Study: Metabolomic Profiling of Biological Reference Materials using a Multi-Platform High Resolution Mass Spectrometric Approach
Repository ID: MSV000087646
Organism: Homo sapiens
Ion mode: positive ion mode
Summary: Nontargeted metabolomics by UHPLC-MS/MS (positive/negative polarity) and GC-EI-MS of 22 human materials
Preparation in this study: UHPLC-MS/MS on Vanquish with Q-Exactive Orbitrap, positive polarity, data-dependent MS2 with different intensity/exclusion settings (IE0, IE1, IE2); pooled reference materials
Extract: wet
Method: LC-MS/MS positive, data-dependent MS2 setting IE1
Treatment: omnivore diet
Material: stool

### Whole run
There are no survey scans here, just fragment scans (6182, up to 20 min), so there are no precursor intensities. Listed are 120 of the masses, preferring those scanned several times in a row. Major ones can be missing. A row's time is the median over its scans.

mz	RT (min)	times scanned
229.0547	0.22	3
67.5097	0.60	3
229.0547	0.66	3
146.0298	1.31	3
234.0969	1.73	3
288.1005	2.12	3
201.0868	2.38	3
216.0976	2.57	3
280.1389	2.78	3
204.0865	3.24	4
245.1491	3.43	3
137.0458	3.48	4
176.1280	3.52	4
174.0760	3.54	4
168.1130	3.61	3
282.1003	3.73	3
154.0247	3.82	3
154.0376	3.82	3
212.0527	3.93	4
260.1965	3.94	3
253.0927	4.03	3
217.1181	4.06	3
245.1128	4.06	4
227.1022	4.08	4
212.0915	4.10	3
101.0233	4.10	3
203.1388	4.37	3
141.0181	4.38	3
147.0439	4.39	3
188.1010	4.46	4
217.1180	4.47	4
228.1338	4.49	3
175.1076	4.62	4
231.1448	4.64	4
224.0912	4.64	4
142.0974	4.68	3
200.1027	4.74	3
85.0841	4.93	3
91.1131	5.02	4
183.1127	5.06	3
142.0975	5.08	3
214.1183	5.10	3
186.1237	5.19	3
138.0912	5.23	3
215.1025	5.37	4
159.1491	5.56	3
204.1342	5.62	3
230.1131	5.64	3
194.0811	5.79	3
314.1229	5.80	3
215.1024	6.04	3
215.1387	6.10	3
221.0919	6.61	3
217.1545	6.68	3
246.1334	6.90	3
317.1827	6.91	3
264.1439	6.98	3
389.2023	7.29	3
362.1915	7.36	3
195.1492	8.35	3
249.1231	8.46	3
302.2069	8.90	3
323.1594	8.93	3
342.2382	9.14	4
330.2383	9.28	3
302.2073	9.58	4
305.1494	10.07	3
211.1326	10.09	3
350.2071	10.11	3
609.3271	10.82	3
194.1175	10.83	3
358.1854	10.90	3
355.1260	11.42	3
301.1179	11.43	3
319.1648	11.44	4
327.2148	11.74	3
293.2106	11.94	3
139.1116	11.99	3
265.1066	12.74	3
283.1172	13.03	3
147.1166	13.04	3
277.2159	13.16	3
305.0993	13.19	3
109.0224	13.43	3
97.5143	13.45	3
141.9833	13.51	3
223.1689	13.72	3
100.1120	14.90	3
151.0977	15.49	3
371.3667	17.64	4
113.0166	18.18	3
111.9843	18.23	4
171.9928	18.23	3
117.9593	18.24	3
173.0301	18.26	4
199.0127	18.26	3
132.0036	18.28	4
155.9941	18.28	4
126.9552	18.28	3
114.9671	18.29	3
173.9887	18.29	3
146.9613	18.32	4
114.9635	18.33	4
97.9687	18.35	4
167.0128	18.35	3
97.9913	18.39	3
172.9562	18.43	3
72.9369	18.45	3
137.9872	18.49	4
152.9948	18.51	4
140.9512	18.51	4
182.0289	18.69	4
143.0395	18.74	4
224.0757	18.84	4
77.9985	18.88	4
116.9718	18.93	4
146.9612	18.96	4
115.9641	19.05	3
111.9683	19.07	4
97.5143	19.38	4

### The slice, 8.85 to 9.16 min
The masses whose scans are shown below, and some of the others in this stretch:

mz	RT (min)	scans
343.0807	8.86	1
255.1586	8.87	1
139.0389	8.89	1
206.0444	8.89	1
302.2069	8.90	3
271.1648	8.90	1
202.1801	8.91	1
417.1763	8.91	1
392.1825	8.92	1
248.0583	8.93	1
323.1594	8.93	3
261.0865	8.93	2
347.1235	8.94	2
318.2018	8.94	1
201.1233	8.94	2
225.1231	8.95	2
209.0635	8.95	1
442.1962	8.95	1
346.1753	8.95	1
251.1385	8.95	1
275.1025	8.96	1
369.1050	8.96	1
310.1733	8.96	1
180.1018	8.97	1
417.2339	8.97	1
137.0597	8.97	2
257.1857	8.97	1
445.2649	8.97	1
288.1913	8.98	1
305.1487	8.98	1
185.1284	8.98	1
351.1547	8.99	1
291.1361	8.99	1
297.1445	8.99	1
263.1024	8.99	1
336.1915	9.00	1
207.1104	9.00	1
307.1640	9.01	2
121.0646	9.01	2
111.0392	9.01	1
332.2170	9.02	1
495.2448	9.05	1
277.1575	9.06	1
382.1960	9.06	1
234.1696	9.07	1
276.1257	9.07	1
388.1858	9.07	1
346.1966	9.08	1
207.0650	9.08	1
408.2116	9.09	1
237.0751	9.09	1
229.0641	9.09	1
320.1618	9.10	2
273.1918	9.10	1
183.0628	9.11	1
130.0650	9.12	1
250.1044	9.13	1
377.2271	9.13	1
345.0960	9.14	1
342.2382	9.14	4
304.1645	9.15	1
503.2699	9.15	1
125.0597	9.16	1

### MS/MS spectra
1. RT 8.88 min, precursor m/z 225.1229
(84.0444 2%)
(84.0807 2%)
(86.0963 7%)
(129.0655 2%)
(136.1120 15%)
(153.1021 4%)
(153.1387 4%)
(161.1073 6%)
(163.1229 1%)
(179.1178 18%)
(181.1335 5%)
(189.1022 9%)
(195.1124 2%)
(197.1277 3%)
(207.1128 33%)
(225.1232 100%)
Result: Composition C11H17N2O3+; not identified further.
Fragment ions:
225.1232 = C11H17N2O3+ precursor
207.1128 = C11H15N2O2+ (loss of H2O)
197.1277 = C10H17N2O2+ (loss of CO)
195.1124 = C10H15N2O2+ (loss of CH2O)
189.1022 = C11H13N2O+ (loss of 2 H2O)
181.1335 = C10H17N2O+ (loss of CO2)
179.1178 = C10H15N2O+ (loss of CH2O2)
161.1073 = C10H13N2+ (loss of CH2O2 + H2O)
153.1387 = C9H17N2+ (loss of C2O3)
153.1021 = C8H13N2O+ (loss of C3H4O2)
136.1120 = C9H14N+ (loss of C2H3NO3)
129.0655 = C5H9N2O2+ (loss of C6H8O)
86.0963 = C5H12N+
84.0807 = C5H10N+
84.0444 = C4H6NO+

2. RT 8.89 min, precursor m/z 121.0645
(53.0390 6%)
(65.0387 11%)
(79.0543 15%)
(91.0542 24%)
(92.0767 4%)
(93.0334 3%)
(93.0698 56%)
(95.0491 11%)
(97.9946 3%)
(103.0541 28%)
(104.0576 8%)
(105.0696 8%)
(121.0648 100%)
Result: Composition C8H9O+; not identified further. Class: Benzene and substituted derivatives. Possibly formed in the source.
Fragment ions:
121.0648 = C8H9O+ precursor
103.0541 = C8H7+ (loss of H2O)
95.0491 = C6H7O+ (loss of C2H2)
93.0698 = C7H9+ (loss of CO)
93.0334 = C6H5O+ (loss of C2H4)
91.0542 = C7H7+ (loss of CH2O)
79.0543 = C6H7+ (loss of C2H2O)
65.0387 = C5H5+ (loss of C3H4O)
53.0390 = C4H5+ (loss of C4H4O)

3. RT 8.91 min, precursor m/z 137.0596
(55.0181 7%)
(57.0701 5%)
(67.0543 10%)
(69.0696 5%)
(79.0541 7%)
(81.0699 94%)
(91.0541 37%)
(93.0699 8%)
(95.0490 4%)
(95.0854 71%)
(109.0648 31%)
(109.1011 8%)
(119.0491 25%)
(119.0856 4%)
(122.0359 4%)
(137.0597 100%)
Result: Composition C8H9O2+; not identified further.
Fragment ions:
137.0597 = C8H9O2+ precursor
119.0491 = C8H7O+ (loss of H2O)
109.0648 = C7H9O+ (loss of CO)
95.0490 = C6H7O+ (loss of C2H2O)
93.0699 = C7H9+ (loss of CO2)
91.0541 = C7H7+ (loss of CH2O2)
81.0699 = C6H9+ (loss of C2O2)
79.0541 = C6H7+ (loss of C2H2O2)
67.0543 = C5H7+ (loss of C3H2O2)
55.0181 = C3H3O+ (loss of C5H6O)
Structure candidates for C8H8O2 [M+H]+, most likely first:
0.10 3-ethylcyclohexa-3,5-diene-1,2-dione, CCC1=CC=CC(=O)C1=O
0.06 4-ethylcyclohexa-3,5-diene-1,2-dione, CCC1=CC(=O)C(=O)C=C1
0.04 CC(O)=C1C=CC=CC1=O
0.04 2-hydroxy-3-methylcyclohepta-2,4,6-trien-1-one, Cc1ccccc(=O)c1O
0.76 something else

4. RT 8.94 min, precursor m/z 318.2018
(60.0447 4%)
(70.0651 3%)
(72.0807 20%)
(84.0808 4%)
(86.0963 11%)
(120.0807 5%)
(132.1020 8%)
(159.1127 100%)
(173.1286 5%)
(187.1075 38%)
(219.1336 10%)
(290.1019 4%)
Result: C14H28N3O5+; most likely C14H27N3O5 as [M+H]+. No structure assigned. Class: Carboxylic acids and derivatives.
Fragment ions:
219.1336 = C9H19N2O4+ (loss of C5H9NO)
187.1075 = C8H15N2O3+
173.1286 = C8H17N2O2+
159.1127 = C7H15N2O2+
132.1020 = C6H14NO2+
120.0807 = C8H10N+
86.0963 = C5H12N+
84.0808 = C5H10N+
72.0807 = C4H10N+
60.0447 = C2H6NO+
Structure candidates for C14H27N3O5 [M+H]+, most likely first:
0.15 Ser-Val-Leu, CC(C)CC(NC(=O)C(NC(=O)C(N)CO)C(C)C)C(=O)O
0.12 Ser-Val-Ile, CCC(C)C(NC(=O)C(NC(=O)C(N)CO)C(C)C)C(=O)O
0.73 something else

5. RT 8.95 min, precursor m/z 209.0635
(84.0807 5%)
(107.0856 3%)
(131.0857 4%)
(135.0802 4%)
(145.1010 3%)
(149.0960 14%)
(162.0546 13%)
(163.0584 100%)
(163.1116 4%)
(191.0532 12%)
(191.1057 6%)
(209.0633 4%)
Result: Composition C10H10NO4+; not identified further. What was isolated is the M+1 isotope of that ion.

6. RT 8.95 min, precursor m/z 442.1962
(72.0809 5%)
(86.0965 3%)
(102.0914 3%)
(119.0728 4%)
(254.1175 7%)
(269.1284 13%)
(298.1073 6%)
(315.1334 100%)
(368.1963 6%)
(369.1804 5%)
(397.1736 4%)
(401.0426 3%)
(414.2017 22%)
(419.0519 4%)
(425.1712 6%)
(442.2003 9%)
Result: C23H28N3O6+; most likely C23H27N3O6 as [M+H]+. No structure assigned. Class: Carboxylic acids and derivatives.
Fragment ions:
442.2003 = C23H28N3O6+ precursor
425.1712 = C23H25N2O6+ (loss of NH3)
414.2017 = C22H28N3O5+ (loss of CO)
369.1804 = C21H25N2O4+ (loss of C2H3NO2)
368.1963 = C21H26N3O3+ (loss of C2H2O3)
315.1334 = C17H19N2O4+
298.1073 = C17H16NO4+
269.1284 = C16H17N2O2+
254.1175 = C16H16NO2+
72.0809 = C4H10N+
Structure candidates for C23H27N3O6 [M+H]+, most likely first:
0.17 CC(C)C1NC(=O)C(N)Cc2ccc(O)c(c2)Oc2ccc(cc2)CC(C(=O)O)NC1=O (in silico)
0.83 something else

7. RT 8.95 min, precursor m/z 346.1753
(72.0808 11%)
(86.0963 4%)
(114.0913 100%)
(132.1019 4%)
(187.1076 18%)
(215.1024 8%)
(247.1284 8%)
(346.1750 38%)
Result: Composition C18H24N3O4+; not identified further.
Fragment ions:
346.1750 = C18H24N3O4+ precursor
215.1024 = C9H15N2O4+
187.1076 = C8H15N2O3+
114.0913 = C6H12NO+
72.0808 = C4H10N+

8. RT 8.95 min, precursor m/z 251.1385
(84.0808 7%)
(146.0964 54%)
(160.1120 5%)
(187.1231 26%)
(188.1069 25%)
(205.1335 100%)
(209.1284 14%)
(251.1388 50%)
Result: C13H19N2O3+; most likely C13H18N2O3 as [M+H]+. No structure assigned.
Fragment ions:
251.1388 = C13H19N2O3+ precursor
209.1284 = C11H17N2O2+ (loss of C2H2O)
205.1335 = C12H17N2O+ (loss of CH2O2)
188.1069 = C12H14NO+ (loss of CH5NO2)
187.1231 = C12H15N2+ (loss of CH2O2 + H2O)
160.1120 = C11H14N+ (loss of C2H5NO3)
146.0964 = C10H12N+
84.0808 = C5H10N+

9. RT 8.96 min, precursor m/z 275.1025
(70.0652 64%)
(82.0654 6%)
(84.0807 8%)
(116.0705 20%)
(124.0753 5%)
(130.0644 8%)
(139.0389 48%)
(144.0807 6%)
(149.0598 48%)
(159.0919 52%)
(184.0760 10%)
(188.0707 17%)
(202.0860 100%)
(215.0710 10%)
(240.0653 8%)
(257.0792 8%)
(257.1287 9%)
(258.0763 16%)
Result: Best ion formula, uncertain: C14H15N2O4+.
Fragment ions:
258.0763 = C14H12NO4+ (loss of NH3)
240.0653 = C14H10NO3+ (loss of H2O + NH3)
215.0710 = C13H11O3+ (loss of CH4N2O)
202.0860 = C12H12NO2+ (loss of C2H3NO2)
188.0707 = C11H10NO2+ (loss of C3H5NO2)
184.0760 = C12H10NO+ (loss of C2H5NO3)
159.0919 = C10H11N2+
149.0598 = C9H9O2+
144.0807 = C10H10N+
139.0389 = C7H7O3+
130.0644 = C9H8N+
124.0753 = C7H10NO+
116.0705 = C5H10NO2+
84.0807 = C5H10N+
82.0654 = C5H8N+
70.0652 = C4H8N+

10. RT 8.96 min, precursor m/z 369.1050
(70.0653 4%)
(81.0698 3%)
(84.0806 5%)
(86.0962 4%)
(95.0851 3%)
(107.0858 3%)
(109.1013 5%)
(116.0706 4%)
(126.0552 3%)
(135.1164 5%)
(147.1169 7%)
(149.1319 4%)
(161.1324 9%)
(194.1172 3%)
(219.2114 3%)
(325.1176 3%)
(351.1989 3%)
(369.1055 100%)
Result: C17H18N2NaO6+; most likely C17H18N2O6 as [M+Na]+. No structure assigned. This ion alone may not settle the call.
Fragment ions:
369.1055 = C17H18N2NaO6+ precursor
194.1172 = C11H16NO2+
147.1169 = C11H15+
135.1164 = C10H15+
126.0552 = C6H8NO2+
116.0706 = C5H10NO2+
109.1013 = C8H13+
107.0858 = C8H11+
95.0851 = C7H11+
86.0962 = C5H12N+
84.0806 = C5H10N+
81.0698 = C6H9+
70.0653 = C4H8N+

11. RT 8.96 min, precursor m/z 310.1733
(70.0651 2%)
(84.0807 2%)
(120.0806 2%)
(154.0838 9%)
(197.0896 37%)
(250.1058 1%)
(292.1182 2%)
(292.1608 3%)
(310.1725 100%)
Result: C13H25N3NaO4+; most likely C13H25N3O4 as [M+Na]+. No structure assigned.
Fragment ions:
310.1725 = C13H25N3NaO4+ precursor
197.0896 = C7H14N2NaO3+
154.0838 = C6H13NNaO2+
120.0806 = C8H10N+
84.0807 = C5H10N+
70.0651 = C4H8N+

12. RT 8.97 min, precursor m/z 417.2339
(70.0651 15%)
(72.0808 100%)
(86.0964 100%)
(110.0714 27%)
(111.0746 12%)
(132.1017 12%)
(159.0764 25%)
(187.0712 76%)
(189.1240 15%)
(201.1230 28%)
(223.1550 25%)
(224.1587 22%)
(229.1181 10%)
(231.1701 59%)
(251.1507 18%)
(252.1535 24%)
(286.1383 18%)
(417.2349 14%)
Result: C18H33N4O7+; most likely C18H32N4O7 as [M+H]+. No structure assigned.
Fragment ions:
417.2349 = C18H33N4O7+ precursor
251.1507 = C12H19N4O2+
231.1701 = C11H23N2O3+
229.1181 = C10H17N2O4+
223.1550 = C11H19N4O+
201.1230 = C9H17N2O3+
189.1240 = C8H17N2O3+
187.0712 = C7H11N2O4+
159.0764 = C6H11N2O3+
132.1017 = C6H14NO2+
110.0714 = C5H8N3+
86.0964 = C5H12N+
72.0808 = C4H10N+
70.0651 = C4H8N+

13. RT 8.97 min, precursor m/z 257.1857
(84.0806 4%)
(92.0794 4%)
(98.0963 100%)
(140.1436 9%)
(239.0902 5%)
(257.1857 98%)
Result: C13H25N2O3+; most likely C13H24N2O3 as [M+H]+. No structure assigned. Class: Carboxylic acids and derivatives.
Fragment ions:
257.1857 = C13H25N2O3+ precursor
140.1436 = C9H18N+
98.0963 = C6H12N+

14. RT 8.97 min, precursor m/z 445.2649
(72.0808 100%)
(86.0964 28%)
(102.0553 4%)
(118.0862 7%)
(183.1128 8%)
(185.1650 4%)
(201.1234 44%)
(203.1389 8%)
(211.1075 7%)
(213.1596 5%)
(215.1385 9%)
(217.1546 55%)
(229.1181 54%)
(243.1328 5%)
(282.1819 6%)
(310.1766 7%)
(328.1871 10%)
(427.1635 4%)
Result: C20H37N4O7+; most likely C20H36N4O7 as [M+H]+. No structure assigned.
Fragment ions:
328.1871 = C15H26N3O5+
310.1766 = C15H24N3O4+
282.1819 = C14H24N3O3+
243.1328 = C11H19N2O4+
229.1181 = C10H17N2O4+
217.1546 = C10H21N2O3+
215.1385 = C10H19N2O3+
213.1596 = C11H21N2O2+
211.1075 = C10H15N2O3+
203.1389 = C9H19N2O3+
201.1234 = C9H17N2O3+
185.1650 = C10H21N2O+
183.1128 = C9H15N2O2+
118.0862 = C5H12NO2+
102.0553 = C4H8NO2+
86.0964 = C5H12N+
72.0808 = C4H10N+
Structure candidates for C20H36N4O7 [M+H]+, most likely first:
0.09 CC(C)C(N)C(=O)NC(CCC(=O)O)C(=O)NC(C(=O)NC(C(=O)O)C(C)C)C(C)C (in silico)
0.03 CC(C)C(NC(=O)C(NC(=O)C(NC(=O)C(N)CCC(=O)O)C(C)C)C(C)C)C(=O)O (in silico)
0.88 something else

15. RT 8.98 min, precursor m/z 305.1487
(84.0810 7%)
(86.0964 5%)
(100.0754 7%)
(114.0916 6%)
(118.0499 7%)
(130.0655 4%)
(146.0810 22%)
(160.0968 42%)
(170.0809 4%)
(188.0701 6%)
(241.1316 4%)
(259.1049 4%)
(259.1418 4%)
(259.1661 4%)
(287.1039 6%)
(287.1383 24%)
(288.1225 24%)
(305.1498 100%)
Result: Best ion formula, uncertain: C16H21N2O4+.
Fragment ions:
305.1498 = C16H21N2O4+ precursor
288.1225 = C16H18NO4+ (loss of NH3)
287.1383 = C16H19N2O3+ (loss of H2O)
188.0701 = C11H10NO2+
170.0809 = C8H12NO3+
160.0968 = C7H14NO3+
146.0810 = C6H12NO3+
130.0655 = C9H8N+
118.0499 = C4H8NO3+
114.0916 = C6H12NO+
100.0754 = C5H10NO+
86.0964 = C5H12N+
84.0810 = C5H10N+

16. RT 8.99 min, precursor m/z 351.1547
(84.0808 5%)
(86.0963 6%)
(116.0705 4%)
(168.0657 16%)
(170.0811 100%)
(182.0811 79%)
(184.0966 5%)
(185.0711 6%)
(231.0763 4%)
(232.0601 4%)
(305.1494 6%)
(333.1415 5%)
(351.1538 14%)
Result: Best ion formula, uncertain: C17H23N2O6+. A better scan would help confirm this.
Fragment ions:
351.1538 = C17H23N2O6+ precursor
305.1494 = C16H21N2O4+ (loss of CH2O2)
232.0601 = C12H10NO4+
231.0763 = C12H11N2O3+
185.0711 = C11H9N2O+
184.0966 = C9H14NO3+
182.0811 = C9H12NO3+
170.0811 = C8H12NO3+
168.0657 = C8H10NO3+
116.0705 = C5H10NO2+
86.0963 = C5H12N+
84.0808 = C5H10N+

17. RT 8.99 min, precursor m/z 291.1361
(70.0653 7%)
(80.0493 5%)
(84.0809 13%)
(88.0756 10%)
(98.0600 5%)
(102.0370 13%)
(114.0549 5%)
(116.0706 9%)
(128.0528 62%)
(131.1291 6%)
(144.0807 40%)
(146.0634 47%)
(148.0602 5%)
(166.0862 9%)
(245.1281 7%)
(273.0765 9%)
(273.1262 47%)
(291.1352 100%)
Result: Tentative formulas, best first: C12H23N2O4S+, score 0.68. The first would be C12H22N2O4S as [M+H]+. Under C12H23N2O4S+: fragment formulas: 273.1262 C12H21N2O3S+, 166.0862 C9H12NO2+, 148.0602 C5H10NO4+, 146.0634 C6H12NOS+, 144.0807 C10H10N+, 128.0528 C6H10NS+, 116.0706 C5H10NO2+, 114.0549 C5H8NO2+, 102.0370 C4H8NS+, 98.0600 C5H8NO+, 88.0756 C4H10NO+, 84.0809 C5H10N+, 80.0493 C5H6N+, 70.0653 C4H8N+. Neutral losses: H2O to 273.1262.

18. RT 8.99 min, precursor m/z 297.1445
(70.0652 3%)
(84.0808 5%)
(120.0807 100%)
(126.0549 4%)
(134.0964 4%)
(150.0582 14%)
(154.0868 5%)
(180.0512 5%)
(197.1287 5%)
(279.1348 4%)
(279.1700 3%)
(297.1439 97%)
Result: Best ion formula, uncertain: C14H21N2O5+.
Fragment ions:
297.1439 = C14H21N2O5+ precursor
279.1348 = C14H19N2O4+ (loss of H2O)
197.1287 = C10H17N2O2+
154.0868 = C8H12NO2+
134.0964 = C9H12N+
126.0549 = C6H8NO2+
120.0807 = C8H10N+
84.0808 = C5H10N+

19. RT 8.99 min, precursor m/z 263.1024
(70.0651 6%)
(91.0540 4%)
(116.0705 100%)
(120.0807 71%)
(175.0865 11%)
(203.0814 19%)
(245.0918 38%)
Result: Tentatively O=C(O)CC1NC(=O)C(Cc2ccccc2)NC1=O or a related isomer (C13H14N2O4, [M+H]+). Class: Carboxylic acids and derivatives.
Fragment ions:
245.0918 = C13H13N2O3+ (loss of H2O)
203.0814 = C11H11N2O2+ (loss of C2H4O2)
175.0865 = C10H11N2O+ (loss of C3H4O3)
120.0807 = C8H10N+
116.0705 = C5H10NO2+
70.0651 = C4H8N+

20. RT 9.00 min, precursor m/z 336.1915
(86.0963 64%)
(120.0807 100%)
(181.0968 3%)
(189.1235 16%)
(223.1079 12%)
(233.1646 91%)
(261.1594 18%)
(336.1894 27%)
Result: Tentatively Leu-Phe-Gly, CC(C)CC(N)C(=O)NC(Cc1ccccc1)C(=O)NCC(=O)O or a related isomer (C17H25N3O4, [M+H]+). Class: Polypeptides.
Fragment ions:
336.1894 = C17H26N3O4+ precursor
261.1594 = C15H21N2O2+ (loss of C2H5NO2)
233.1646 = C14H21N2O+
223.1079 = C11H15N2O3+
189.1235 = C8H17N2O3+
120.0807 = C8H10N+
86.0963 = C5H12N+
Structure candidates for C17H25N3O4 [M+H]+, most likely first:
0.31 Leu-Phe-Gly, CC(C)CC(N)C(=O)NC(Cc1ccccc1)C(=O)NCC(=O)O
0.07 Ile-Phe-Gly, CCC(C)C(N)C(=O)NC(Cc1ccccc1)C(=O)NCC(=O)O
0.62 something else

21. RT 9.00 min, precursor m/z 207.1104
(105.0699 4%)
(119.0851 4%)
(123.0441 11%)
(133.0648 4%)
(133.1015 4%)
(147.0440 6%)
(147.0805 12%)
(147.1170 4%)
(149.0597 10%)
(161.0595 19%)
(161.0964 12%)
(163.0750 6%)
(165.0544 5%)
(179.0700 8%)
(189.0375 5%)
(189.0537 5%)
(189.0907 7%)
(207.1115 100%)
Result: Composition C9H16N2NaO2+; not identified further. This ion alone may not settle the call.

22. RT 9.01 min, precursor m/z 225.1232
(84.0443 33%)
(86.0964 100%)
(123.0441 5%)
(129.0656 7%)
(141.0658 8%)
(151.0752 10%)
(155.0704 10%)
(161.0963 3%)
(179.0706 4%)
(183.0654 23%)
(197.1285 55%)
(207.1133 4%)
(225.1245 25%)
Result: Composition C11H17N2O3+; not identified further.
Fragment ions:
225.1245 = C11H17N2O3+ precursor
207.1133 = C11H15N2O2+ (loss of H2O)
197.1285 = C10H17N2O2+ (loss of CO)
155.0704 = C8H11O3+ (loss of C3H6N2)
151.0752 = C9H11O2+ (loss of C2H6N2O)
141.0658 = C6H9N2O2+ (loss of C5H8O)
129.0656 = C5H9N2O2+ (loss of C6H8O)
123.0441 = C7H7O2+
86.0964 = C5H12N+
84.0443 = C4H6NO+
Structure candidates, most likely first:
0.14 Pyroglutamylleucine, CC(C)CC(NC(=O)C1CCC(=O)N1)C(=O)O as [M+H-H2O]+
0.13 CC(C)CC1NC(=O)C(CCC(=O)O)NC1=O as [M+H-H2O]+
0.03 CC(C)CC1NC(=O)C2CC(=O)CN2C1=O as [M+H]+ (in silico)
0.70 something else

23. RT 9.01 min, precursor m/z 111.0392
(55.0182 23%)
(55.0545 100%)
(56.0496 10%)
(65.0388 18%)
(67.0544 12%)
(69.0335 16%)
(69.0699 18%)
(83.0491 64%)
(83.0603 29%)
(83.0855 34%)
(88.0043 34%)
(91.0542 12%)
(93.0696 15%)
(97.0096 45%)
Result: Unassigned.

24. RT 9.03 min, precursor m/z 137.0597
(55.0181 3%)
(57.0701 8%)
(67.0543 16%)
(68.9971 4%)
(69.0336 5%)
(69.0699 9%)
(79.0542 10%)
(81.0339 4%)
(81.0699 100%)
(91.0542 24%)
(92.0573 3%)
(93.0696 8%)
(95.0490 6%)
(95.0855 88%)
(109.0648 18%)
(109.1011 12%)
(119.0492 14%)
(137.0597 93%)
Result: Composition C8H9O2+; not identified further.
Fragment ions:
137.0597 = C8H9O2+ precursor
119.0492 = C8H7O+ (loss of H2O)
109.0648 = C7H9O+ (loss of CO)
95.0490 = C6H7O+ (loss of C2H2O)
93.0696 = C7H9+ (loss of CO2)
91.0542 = C7H7+ (loss of CH2O2)
81.0699 = C6H9+ (loss of C2O2)
81.0339 = C5H5O+ (loss of C3H4O)
79.0542 = C6H7+ (loss of C2H2O2)
69.0336 = C4H5O+ (loss of C4H4O)
67.0543 = C5H7+ (loss of C3H2O2)
Structure candidates for C8H8O2 [M+H]+, most likely first:
0.06 Phenylacetic acid, O=C(O)Cc1ccccc1
0.04 3a,4,6,6a-tetrahydropentalene-1,5-dione, O=C1CC2C=CC(=O)C2C1
0.04 1-methylidene-5,6-dihydro-4H-cyclopenta[c]furan-3-one, C=C1OC(=O)C2=C1CCC2
0.03 4-oxatricyclo[4.2.1.03,7]non-1-en-5-one, O=C1OC2C=C3CC1C2C3
0.83 something else

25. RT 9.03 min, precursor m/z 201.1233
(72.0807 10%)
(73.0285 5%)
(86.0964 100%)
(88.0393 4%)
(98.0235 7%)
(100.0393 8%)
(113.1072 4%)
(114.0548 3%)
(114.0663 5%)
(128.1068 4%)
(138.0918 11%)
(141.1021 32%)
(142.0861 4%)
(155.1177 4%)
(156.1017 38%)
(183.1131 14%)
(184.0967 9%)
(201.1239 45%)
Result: Composition C9H17N2O3+; not identified further.
Fragment ions:
201.1239 = C9H17N2O3+ precursor
184.0967 = C9H14NO3+ (loss of NH3)
183.1131 = C9H15N2O2+ (loss of H2O)
156.1017 = C8H14NO2+ (loss of CH3NO)
155.1177 = C8H15N2O+ (loss of CH2O2)
142.0861 = C7H12NO2+ (loss of C2H5NO)
141.1021 = C7H13N2O+ (loss of C2H4O2)
138.0918 = C8H12NO+ (loss of CH5NO2)
113.1072 = C6H13N2+ (loss of C3H4O3)
100.0393 = C4H6NO2+
98.0235 = C4H4NO2+
86.0964 = C5H12N+
73.0285 = C3H5O2+
72.0807 = C4H10N+

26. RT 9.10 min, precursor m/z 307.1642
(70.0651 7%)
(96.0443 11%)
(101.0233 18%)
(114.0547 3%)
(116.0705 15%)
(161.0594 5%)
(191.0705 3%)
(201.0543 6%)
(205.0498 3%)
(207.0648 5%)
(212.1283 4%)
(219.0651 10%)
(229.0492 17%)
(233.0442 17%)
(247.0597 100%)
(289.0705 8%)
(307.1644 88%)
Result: By mass alone: 116.0705 C5H10NO2+, 101.0233 C4H5O3+, 96.0443 C5H6NO+, 70.0651 C4H8N+.

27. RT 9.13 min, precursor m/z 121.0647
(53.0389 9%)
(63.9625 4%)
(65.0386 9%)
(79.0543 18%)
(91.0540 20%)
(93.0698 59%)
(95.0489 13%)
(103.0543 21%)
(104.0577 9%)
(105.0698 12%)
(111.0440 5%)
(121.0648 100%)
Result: Composition C8H9O+; not identified further. Class: Benzene and substituted derivatives. Possibly formed in the source.
Fragment ions:
121.0648 = C8H9O+ precursor
103.0543 = C8H7+ (loss of H2O)
95.0489 = C6H7O+ (loss of C2H2)
93.0698 = C7H9+ (loss of CO)
91.0540 = C7H7+ (loss of CH2O)
79.0543 = C6H7+ (loss of C2H2O)
65.0386 = C5H5+ (loss of C3H4O)
53.0389 = C4H5+ (loss of C4H4O)

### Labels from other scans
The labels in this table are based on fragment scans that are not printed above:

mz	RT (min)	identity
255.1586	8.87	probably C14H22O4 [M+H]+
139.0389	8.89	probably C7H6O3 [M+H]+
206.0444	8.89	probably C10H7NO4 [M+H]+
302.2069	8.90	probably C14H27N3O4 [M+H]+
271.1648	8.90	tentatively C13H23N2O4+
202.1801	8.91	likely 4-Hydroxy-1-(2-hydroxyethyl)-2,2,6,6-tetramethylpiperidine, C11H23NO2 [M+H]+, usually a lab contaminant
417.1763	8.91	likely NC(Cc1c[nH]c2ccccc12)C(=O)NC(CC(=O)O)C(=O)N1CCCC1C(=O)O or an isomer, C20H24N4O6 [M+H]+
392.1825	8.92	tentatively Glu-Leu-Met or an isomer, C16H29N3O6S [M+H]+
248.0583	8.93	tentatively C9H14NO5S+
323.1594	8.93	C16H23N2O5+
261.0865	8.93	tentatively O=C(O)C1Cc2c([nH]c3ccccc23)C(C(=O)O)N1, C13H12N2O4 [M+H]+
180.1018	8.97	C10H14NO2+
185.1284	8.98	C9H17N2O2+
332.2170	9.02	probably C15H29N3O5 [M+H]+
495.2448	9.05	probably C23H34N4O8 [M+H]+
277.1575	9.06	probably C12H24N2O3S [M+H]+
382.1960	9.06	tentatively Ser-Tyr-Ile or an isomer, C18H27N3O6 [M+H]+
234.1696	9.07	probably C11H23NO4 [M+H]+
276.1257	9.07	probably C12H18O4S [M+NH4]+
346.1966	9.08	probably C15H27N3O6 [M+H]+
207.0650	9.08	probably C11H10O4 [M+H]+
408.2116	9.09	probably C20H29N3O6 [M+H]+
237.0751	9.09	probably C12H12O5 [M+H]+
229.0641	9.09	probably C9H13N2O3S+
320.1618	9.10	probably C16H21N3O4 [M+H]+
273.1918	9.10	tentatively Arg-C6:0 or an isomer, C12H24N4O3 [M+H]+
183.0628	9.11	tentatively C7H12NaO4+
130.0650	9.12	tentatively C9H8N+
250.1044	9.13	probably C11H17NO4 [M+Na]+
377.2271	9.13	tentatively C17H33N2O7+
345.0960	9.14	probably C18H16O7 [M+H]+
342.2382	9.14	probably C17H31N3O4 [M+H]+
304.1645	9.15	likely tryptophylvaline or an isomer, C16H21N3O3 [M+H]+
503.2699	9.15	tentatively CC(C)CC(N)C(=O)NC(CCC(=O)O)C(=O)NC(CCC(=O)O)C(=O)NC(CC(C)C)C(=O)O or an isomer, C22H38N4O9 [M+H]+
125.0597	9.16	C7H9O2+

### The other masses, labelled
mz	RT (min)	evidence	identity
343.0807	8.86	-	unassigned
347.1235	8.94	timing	probably [M+H]+ of the molecule that gives 369.1050 (C17H18N2O6)
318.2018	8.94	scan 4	probably C14H27N3O5 [M+H]+
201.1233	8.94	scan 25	C9H17N2O3+
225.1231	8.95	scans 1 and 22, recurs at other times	C11H17N2O3+ (perhaps background, or a peak's tail)
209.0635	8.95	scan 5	perhaps an isotope peak of C10H10NO4+
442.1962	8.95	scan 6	probably C23H27N3O6 [M+H]+
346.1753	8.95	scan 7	C18H24N3O4+
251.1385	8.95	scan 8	probably C13H18N2O3 [M+H]+
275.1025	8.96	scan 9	tentatively C14H15N2O4+
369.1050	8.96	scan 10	probably C17H18N2O6 [M+Na]+
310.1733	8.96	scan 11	probably C13H25N3O4 [M+Na]+
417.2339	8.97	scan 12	probably C18H32N4O7 [M+H]+
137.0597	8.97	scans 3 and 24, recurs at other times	C8H9O2+ (perhaps background, or a peak's tail)
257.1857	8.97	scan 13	probably C13H24N2O3 [M+H]+
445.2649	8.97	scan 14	probably C20H36N4O7 [M+H]+
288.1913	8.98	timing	probably [M+H]+ of the molecule that gives 310.1733 (C13H25N3O4)
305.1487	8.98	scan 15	tentatively C16H21N2O4+
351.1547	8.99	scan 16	tentatively C17H23N2O6+
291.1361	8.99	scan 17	unassigned
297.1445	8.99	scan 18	tentatively C14H21N2O5+
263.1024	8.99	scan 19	tentatively O=C(O)CC1NC(=O)C(Cc2ccccc2)NC1=O or an isomer, C13H14N2O4 [M+H]+
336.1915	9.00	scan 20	tentatively Leu-Phe-Gly or an isomer, C17H25N3O4 [M+H]+
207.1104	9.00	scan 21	probably C9H16N2NaO2+
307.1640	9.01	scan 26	unassigned
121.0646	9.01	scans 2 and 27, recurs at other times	C8H9O+ (perhaps background, or a peak's tail)
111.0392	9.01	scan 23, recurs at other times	unassigned (perhaps background, or a peak's tail)
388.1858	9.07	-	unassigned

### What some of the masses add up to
- At 8.96 min, 2 masses probably come from one molecule, C17H18N2O6: 369.1050 [M+Na]+ and 347.1235 [M+H]+.
- At 8.96 min, 2 masses probably come from one molecule, C13H25N3O4: 310.1733 [M+Na]+ and 288.1913 [M+H]+.